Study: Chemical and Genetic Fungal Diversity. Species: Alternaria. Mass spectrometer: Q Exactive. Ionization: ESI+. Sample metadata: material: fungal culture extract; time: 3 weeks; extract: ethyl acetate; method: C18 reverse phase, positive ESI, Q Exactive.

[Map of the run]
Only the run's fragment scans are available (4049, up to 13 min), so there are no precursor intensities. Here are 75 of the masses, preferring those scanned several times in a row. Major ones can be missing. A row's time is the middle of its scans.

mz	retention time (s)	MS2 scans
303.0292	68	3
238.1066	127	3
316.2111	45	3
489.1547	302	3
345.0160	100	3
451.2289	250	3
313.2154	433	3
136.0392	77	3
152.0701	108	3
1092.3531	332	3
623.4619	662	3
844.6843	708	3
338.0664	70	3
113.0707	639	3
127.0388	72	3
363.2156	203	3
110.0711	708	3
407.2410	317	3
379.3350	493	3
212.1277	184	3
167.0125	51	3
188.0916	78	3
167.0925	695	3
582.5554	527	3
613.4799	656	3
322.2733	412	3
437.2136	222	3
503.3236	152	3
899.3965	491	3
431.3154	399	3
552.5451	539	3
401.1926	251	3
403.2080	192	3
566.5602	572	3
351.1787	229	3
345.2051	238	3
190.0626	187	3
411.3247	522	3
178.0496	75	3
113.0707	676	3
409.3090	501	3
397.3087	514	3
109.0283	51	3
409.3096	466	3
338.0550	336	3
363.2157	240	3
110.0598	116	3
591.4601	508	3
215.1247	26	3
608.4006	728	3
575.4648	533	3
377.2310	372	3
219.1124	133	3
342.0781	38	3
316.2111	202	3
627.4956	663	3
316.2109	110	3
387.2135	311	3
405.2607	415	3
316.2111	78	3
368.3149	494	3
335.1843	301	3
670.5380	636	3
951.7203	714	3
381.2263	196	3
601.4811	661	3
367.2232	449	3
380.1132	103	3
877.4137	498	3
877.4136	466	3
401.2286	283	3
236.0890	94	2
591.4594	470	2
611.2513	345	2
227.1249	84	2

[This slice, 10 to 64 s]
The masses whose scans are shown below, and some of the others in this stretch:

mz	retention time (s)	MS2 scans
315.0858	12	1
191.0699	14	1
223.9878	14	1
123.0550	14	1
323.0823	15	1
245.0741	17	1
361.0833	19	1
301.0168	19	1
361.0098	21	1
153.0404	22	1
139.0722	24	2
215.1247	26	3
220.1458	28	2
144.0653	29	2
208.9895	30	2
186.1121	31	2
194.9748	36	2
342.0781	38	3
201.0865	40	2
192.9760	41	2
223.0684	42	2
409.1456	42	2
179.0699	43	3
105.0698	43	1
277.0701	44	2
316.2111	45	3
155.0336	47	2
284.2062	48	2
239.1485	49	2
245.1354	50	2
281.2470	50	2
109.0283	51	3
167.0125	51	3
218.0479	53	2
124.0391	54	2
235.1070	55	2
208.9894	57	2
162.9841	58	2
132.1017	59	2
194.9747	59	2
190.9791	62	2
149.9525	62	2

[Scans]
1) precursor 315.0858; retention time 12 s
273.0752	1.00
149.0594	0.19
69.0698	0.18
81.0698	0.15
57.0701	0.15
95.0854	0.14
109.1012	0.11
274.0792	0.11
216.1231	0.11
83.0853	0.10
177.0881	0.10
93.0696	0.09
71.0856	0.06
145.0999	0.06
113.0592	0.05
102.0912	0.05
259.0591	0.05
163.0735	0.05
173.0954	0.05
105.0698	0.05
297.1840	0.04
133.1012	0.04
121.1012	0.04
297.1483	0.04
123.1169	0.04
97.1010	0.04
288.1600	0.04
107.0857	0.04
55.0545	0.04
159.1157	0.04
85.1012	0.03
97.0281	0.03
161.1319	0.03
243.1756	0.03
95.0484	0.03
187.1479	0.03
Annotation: [M+H]+ of C17H14O6, probably Pisatin, COc1ccc2c(c1)OCC1(O)c3cc4c(cc3OC21)OCO4.
Assigned peaks: m/z 273.0752 C15H13O5+ loss of C2H2O; m/z 259.0591 C14H11O5+ loss of C3H4O; m/z 149.0594 C9H9O2+; m/z 113.0592 C6H9O2+; m/z 105.0698 C8H9+; m/z 93.0696 C7H9+; m/z 81.0698 C6H9+; m/z 69.0698 C5H9+
Ranked candidates for C17H14O6 [M+H]+: Pisatin, COc1ccc2c(c1)OCC1(O)c3cc4c(cc3OC21)OCO4, p=78%; COC1Oc2cc(O)ccc2C2Oc3cc4c(cc3C12)OCO4, p=4%; none of these, p=18%

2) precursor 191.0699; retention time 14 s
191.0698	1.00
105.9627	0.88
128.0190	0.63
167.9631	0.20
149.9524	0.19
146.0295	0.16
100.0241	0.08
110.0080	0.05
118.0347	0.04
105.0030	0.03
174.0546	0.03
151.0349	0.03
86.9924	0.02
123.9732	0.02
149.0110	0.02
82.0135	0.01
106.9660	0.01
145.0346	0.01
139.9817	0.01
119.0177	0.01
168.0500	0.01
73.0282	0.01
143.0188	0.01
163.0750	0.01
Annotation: Ion formula probably C11H11O3+. This scan alone may not settle the call. Much of the strong signal is not assigned to this ion.

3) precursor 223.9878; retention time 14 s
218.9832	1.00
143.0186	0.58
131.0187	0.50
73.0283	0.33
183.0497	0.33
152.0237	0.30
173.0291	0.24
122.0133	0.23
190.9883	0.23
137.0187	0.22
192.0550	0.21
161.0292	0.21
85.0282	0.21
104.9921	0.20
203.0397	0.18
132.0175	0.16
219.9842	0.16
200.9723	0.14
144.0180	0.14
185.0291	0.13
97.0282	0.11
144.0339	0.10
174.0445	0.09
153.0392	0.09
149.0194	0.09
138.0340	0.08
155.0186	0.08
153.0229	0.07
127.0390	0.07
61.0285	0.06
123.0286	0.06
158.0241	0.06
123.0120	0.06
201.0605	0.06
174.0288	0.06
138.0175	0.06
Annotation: Likely inorganic or metal-containing ion. This scan alone may not settle the call.

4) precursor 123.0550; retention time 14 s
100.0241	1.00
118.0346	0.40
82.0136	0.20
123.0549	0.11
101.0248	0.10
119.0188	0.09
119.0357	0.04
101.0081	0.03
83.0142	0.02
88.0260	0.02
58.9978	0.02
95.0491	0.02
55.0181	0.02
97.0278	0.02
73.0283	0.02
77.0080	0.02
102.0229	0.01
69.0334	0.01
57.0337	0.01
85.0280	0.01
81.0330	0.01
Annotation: Ion formula probably C6H7N2O+. Much of the strong signal is not assigned to this ion.

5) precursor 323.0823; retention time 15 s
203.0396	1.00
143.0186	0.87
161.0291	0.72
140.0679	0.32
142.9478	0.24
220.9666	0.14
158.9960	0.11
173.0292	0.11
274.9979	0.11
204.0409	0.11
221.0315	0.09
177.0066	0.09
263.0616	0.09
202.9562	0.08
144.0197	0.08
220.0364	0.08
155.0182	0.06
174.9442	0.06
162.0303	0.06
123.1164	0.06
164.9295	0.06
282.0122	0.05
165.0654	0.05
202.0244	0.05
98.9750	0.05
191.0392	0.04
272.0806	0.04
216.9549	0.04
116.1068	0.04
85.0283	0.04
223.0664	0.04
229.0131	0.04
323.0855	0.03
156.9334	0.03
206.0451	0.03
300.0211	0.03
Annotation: Neutral losses: C6H10O5 to 161.0291, C6H12O6 to 143.0186. Formula: undetermined. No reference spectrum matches.

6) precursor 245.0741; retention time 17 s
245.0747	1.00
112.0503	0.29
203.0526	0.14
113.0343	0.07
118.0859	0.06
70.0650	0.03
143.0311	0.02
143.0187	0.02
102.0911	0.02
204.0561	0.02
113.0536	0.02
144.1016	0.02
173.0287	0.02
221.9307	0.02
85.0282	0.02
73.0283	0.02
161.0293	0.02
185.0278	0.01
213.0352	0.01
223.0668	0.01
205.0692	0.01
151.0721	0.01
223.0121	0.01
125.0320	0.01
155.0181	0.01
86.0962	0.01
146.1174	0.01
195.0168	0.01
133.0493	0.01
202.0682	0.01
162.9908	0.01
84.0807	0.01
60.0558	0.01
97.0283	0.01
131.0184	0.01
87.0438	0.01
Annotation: Fragments with one fitting formula: 118.0859 C5H12NO2+, 112.0503 C4H6N3O+, 85.0282 C4H5O2+, 73.0283 C3H5O2+. Formula: undetermined. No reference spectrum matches.

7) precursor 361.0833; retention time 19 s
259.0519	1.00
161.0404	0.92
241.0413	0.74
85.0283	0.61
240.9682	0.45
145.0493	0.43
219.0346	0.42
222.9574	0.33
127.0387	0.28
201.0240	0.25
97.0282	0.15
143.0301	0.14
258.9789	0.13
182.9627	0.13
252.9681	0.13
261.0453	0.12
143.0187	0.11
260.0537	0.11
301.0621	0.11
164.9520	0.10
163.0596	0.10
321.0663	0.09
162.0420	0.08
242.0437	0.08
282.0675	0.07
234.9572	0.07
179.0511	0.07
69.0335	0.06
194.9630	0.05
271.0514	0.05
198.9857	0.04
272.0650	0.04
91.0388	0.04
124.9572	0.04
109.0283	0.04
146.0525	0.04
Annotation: Neutral losses: C2H4O2 to 301.0621. Fragments with one fitting formula: 163.0596 C6H11O5+, 145.0493 C6H9O4+, 127.0387 C6H7O3+, 97.0282 C5H5O2+, 85.0283 C4H5O2+, 69.0335 C4H5O+. Formula: undetermined. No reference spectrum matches.

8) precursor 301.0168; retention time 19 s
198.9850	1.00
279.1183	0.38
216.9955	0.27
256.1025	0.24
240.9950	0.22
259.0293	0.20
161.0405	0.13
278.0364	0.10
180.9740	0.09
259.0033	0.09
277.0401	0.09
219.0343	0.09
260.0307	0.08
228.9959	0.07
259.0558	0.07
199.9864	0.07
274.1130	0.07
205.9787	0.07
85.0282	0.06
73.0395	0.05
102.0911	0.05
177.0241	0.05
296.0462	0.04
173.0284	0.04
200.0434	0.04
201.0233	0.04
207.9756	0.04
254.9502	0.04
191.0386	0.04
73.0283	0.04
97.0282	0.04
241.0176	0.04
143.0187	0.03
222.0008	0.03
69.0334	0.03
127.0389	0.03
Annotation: Neutral losses: C2H4O2 to 240.9950. Fragments with one fitting formula: 85.0282 C4H5O2+, 73.0395 C2H5N2O+. Formula: undetermined. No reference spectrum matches.

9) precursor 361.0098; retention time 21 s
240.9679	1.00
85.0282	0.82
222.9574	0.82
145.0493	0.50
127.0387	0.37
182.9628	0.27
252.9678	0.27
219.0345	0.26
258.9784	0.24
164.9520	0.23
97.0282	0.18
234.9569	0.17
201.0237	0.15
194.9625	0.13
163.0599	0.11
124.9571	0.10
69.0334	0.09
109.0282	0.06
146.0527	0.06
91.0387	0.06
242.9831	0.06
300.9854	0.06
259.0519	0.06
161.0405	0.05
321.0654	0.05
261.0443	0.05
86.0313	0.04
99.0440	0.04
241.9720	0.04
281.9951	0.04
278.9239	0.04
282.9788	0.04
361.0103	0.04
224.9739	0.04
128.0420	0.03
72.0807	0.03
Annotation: Fragments with one fitting formula: 145.0493 C6H9O4+, 127.0387 C6H7O3+, 109.0282 C6H5O2+, 97.0282 C5H5O2+, 91.0387 C3H7O3+, 85.0282 C4H5O2+, 69.0334 C4H5O+. Formula: undetermined. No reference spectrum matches.

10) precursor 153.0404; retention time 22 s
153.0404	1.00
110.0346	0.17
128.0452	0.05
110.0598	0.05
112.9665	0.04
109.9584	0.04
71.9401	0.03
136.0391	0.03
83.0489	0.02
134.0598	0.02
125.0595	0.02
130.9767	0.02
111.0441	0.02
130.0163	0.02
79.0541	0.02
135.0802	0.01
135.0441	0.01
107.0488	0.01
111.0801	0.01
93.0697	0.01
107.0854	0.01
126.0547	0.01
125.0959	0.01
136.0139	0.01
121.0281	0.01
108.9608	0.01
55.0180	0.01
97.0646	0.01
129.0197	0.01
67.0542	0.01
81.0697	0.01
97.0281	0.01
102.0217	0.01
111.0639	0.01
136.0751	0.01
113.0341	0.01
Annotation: Ion C5H5N4O2+, likely [M+H]+ of C5H4N4O2; structure open.

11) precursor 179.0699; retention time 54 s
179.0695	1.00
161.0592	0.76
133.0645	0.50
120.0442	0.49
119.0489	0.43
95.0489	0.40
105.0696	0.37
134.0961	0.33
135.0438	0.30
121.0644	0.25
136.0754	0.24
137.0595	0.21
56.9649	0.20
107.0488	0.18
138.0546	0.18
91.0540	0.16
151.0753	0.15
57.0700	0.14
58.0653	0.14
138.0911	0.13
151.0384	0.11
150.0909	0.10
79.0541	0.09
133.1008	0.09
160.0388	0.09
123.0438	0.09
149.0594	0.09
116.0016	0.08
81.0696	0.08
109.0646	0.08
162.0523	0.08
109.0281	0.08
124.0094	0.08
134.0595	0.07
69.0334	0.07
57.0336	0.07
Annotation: Ion C10H11O3+, likely [M+H]+ of C10H10O3; structure open.
Assigned peaks: m/z 179.0695 C10H11O3+ (precursor); m/z 161.0592 C10H9O2+ loss of H2O; m/z 151.0753 C9H11O2+ loss of CO; m/z 151.0384 C8H7O3+ loss of C2H4; m/z 149.0594 C9H9O2+ loss of CH2O; m/z 137.0595 C8H9O2+ loss of C2H2O; m/z 135.0438 C8H7O2+ loss of C2H4O; m/z 133.0645 C9H9O+ loss of CH2O2; m/z 123.0438 C7H7O2+ loss of C3H4O; m/z 121.0644 C8H9O+ loss of C2H2O2; m/z 119.0489 C8H7O+ loss of C2H4O2; m/z 109.0646 C7H9O+ loss of C3H2O2; m/z 109.0281 C6H5O2+ loss of C4H6O; m/z 107.0488 C7H7O+ loss of C3H4O2; m/z 105.0696 C8H9+ loss of C2H2O3; m/z 95.0489 C6H7O+ loss of C4H4O2; m/z 91.0540 C7H7+ loss of C3H4O3; m/z 81.0696 C6H9+ loss of C4H2O3; m/z 79.0541 C6H7+; m/z 69.0334 C4H5O+; m/z 57.0336 C3H5O+

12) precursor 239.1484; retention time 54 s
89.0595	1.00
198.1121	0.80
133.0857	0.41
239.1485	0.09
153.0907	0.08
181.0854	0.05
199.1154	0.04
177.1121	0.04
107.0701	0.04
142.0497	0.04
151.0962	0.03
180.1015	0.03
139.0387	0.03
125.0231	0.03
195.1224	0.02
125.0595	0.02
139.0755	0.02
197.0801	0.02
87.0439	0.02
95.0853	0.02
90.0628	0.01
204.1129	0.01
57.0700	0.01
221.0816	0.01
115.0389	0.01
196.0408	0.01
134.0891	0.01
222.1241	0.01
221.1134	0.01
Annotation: Ion formula probably C10H23O6+. May be an in-source fragment.
Assigned peaks: m/z 239.1485 C10H23O6+ (precursor); m/z 177.1121 C8H17O4+ loss of C2H6O2; m/z 153.0907 C9H13O2+; m/z 133.0857 C6H13O3+; m/z 89.0595 C4H9O2+

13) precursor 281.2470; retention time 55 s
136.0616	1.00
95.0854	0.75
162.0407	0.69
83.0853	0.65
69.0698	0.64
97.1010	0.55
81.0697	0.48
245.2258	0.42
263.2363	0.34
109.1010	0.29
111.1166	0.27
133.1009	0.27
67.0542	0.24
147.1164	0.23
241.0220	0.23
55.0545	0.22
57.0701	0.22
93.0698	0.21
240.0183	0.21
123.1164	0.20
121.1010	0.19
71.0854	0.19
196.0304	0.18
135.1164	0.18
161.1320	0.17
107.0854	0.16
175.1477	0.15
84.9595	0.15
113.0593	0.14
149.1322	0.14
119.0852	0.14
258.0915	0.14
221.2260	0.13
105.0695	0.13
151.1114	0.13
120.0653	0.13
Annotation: Composition C18H33O2+; not identified further.
Assigned peaks: m/z 263.2363 C18H31O+ loss of H2O; m/z 245.2258 C18H29+ loss of 2 H2O; m/z 221.2260 C16H29+ loss of C2H4O2; m/z 151.1114 C10H15O+; m/z 149.1322 C11H17+; m/z 147.1164 C11H15+; m/z 135.1164 C10H15+; m/z 133.1009 C10H13+; m/z 123.1164 C9H15+; m/z 119.0852 C9H11+; m/z 113.0593 C6H9O2+; m/z 111.1166 C8H15+; m/z 109.1010 C8H13+; m/z 107.0854 C8H11+; m/z 105.0695 C8H9+; m/z 97.1010 C7H13+; m/z 95.0854 C7H11+; m/z 93.0698 C7H9+; m/z 83.0853 C6H11+; m/z 81.0697 C6H9+; m/z 71.0854 C5H11+; m/z 69.0698 C5H9+; m/z 67.0542 C5H7+; m/z 57.0701 C4H9+; m/z 55.0545 C4H7+

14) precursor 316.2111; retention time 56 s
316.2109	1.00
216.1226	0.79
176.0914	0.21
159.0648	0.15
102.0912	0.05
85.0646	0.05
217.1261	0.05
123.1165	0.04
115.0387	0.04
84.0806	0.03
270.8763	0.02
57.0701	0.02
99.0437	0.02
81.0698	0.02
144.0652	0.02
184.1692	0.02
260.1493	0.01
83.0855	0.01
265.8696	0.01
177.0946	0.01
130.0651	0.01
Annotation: [M+H]+ of C16H29NO5; best candidate, uncertain: COC(=O)CCC(=O)OCCN1C(C)(C)CC(O)CC1(C)C.
Assigned peaks: m/z 316.2109 C16H30NO5+ (precursor); m/z 216.1226 C10H18NO4+; m/z 176.0914 C7H14NO4+; m/z 159.0648 C7H11O4+; m/z 123.1165 C9H15+; m/z 115.0387 C5H7O3+; m/z 102.0912 C5H12NO+; m/z 85.0646 C5H9O+
Ranked candidates for C16H29NO5 [M+H]+: COC(=O)CCC(=O)OCCN1C(C)(C)CC(O)CC1(C)C, p=66%; C=C(CC(=O)OC)OOCCN1C(C)(C)CC(O)CC1(C)C, p=6%; COC(=O)CCC(=O)OCCN1C(C)(C)CCC(O)C1(C)C, p=3%; none of these, p=25%

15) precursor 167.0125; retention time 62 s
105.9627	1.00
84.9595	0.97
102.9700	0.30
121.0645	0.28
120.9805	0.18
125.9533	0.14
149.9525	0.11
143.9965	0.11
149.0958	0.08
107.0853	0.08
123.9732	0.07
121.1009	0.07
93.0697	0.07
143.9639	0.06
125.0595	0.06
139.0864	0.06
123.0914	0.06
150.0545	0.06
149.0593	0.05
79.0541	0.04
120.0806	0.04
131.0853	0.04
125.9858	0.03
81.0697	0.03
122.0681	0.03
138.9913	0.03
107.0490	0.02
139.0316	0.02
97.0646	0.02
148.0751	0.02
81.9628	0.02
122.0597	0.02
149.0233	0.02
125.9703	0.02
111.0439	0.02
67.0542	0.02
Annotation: Probably not a sample metabolite as such: calcium adduct ion, CaC5H7N2O2+. This scan alone may not settle the call.

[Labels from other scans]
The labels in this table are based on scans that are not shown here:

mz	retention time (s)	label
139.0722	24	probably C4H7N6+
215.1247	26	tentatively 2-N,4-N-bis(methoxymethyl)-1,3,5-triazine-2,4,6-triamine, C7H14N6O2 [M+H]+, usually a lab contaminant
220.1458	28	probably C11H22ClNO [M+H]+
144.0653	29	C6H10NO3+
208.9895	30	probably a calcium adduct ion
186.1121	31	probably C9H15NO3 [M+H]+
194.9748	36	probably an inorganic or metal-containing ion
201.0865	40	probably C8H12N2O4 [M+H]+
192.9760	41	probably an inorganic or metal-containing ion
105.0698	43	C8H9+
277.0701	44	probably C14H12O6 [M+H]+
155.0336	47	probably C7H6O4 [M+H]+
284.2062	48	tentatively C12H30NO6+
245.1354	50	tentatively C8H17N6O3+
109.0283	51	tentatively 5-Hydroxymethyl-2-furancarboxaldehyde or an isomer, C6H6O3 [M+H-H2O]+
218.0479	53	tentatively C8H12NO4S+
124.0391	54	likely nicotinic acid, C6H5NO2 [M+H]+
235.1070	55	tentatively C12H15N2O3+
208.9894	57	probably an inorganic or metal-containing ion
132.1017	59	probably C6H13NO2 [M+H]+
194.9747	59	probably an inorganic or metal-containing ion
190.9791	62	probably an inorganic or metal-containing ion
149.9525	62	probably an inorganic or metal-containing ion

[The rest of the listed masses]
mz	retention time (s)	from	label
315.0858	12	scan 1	likely Pisatin, C17H14O6 [M+H]+
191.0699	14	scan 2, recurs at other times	tentatively C11H11O3+ (the spectrum may be mixed) (perhaps background, or a peak's tail)
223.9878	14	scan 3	probably an inorganic or metal-containing ion
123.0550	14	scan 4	tentatively C6H7N2O+ (the spectrum may be mixed)
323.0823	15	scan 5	no label
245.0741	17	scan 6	no label
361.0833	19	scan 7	no label
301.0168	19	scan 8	no label
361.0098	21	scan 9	no label
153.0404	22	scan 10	probably C5H4N4O2 [M+H]+
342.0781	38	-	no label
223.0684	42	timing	probably [M+Na]+ of the molecule that gives 201.0865 (C8H12N2O4)
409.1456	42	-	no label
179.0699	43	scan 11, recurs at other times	probably C10H10O3 [M+H]+ (perhaps background, or a peak's tail)
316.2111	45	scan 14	tentatively COC(=O)CCC(=O)OCCN1C(C)(C)CC(O)CC1(C)C, C16H29NO5 [M+H]+, usually a lab contaminant
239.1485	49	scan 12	tentatively C10H23O6+
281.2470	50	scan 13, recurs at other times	C18H33O2+ (perhaps background, or a peak's tail)
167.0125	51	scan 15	probably a calcium adduct ion
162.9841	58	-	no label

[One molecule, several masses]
- At 40 s, 2 masses probably come from one molecule, C8H12N2O4: 201.0865 [M+H]+ and 223.0684 [M+Na]+.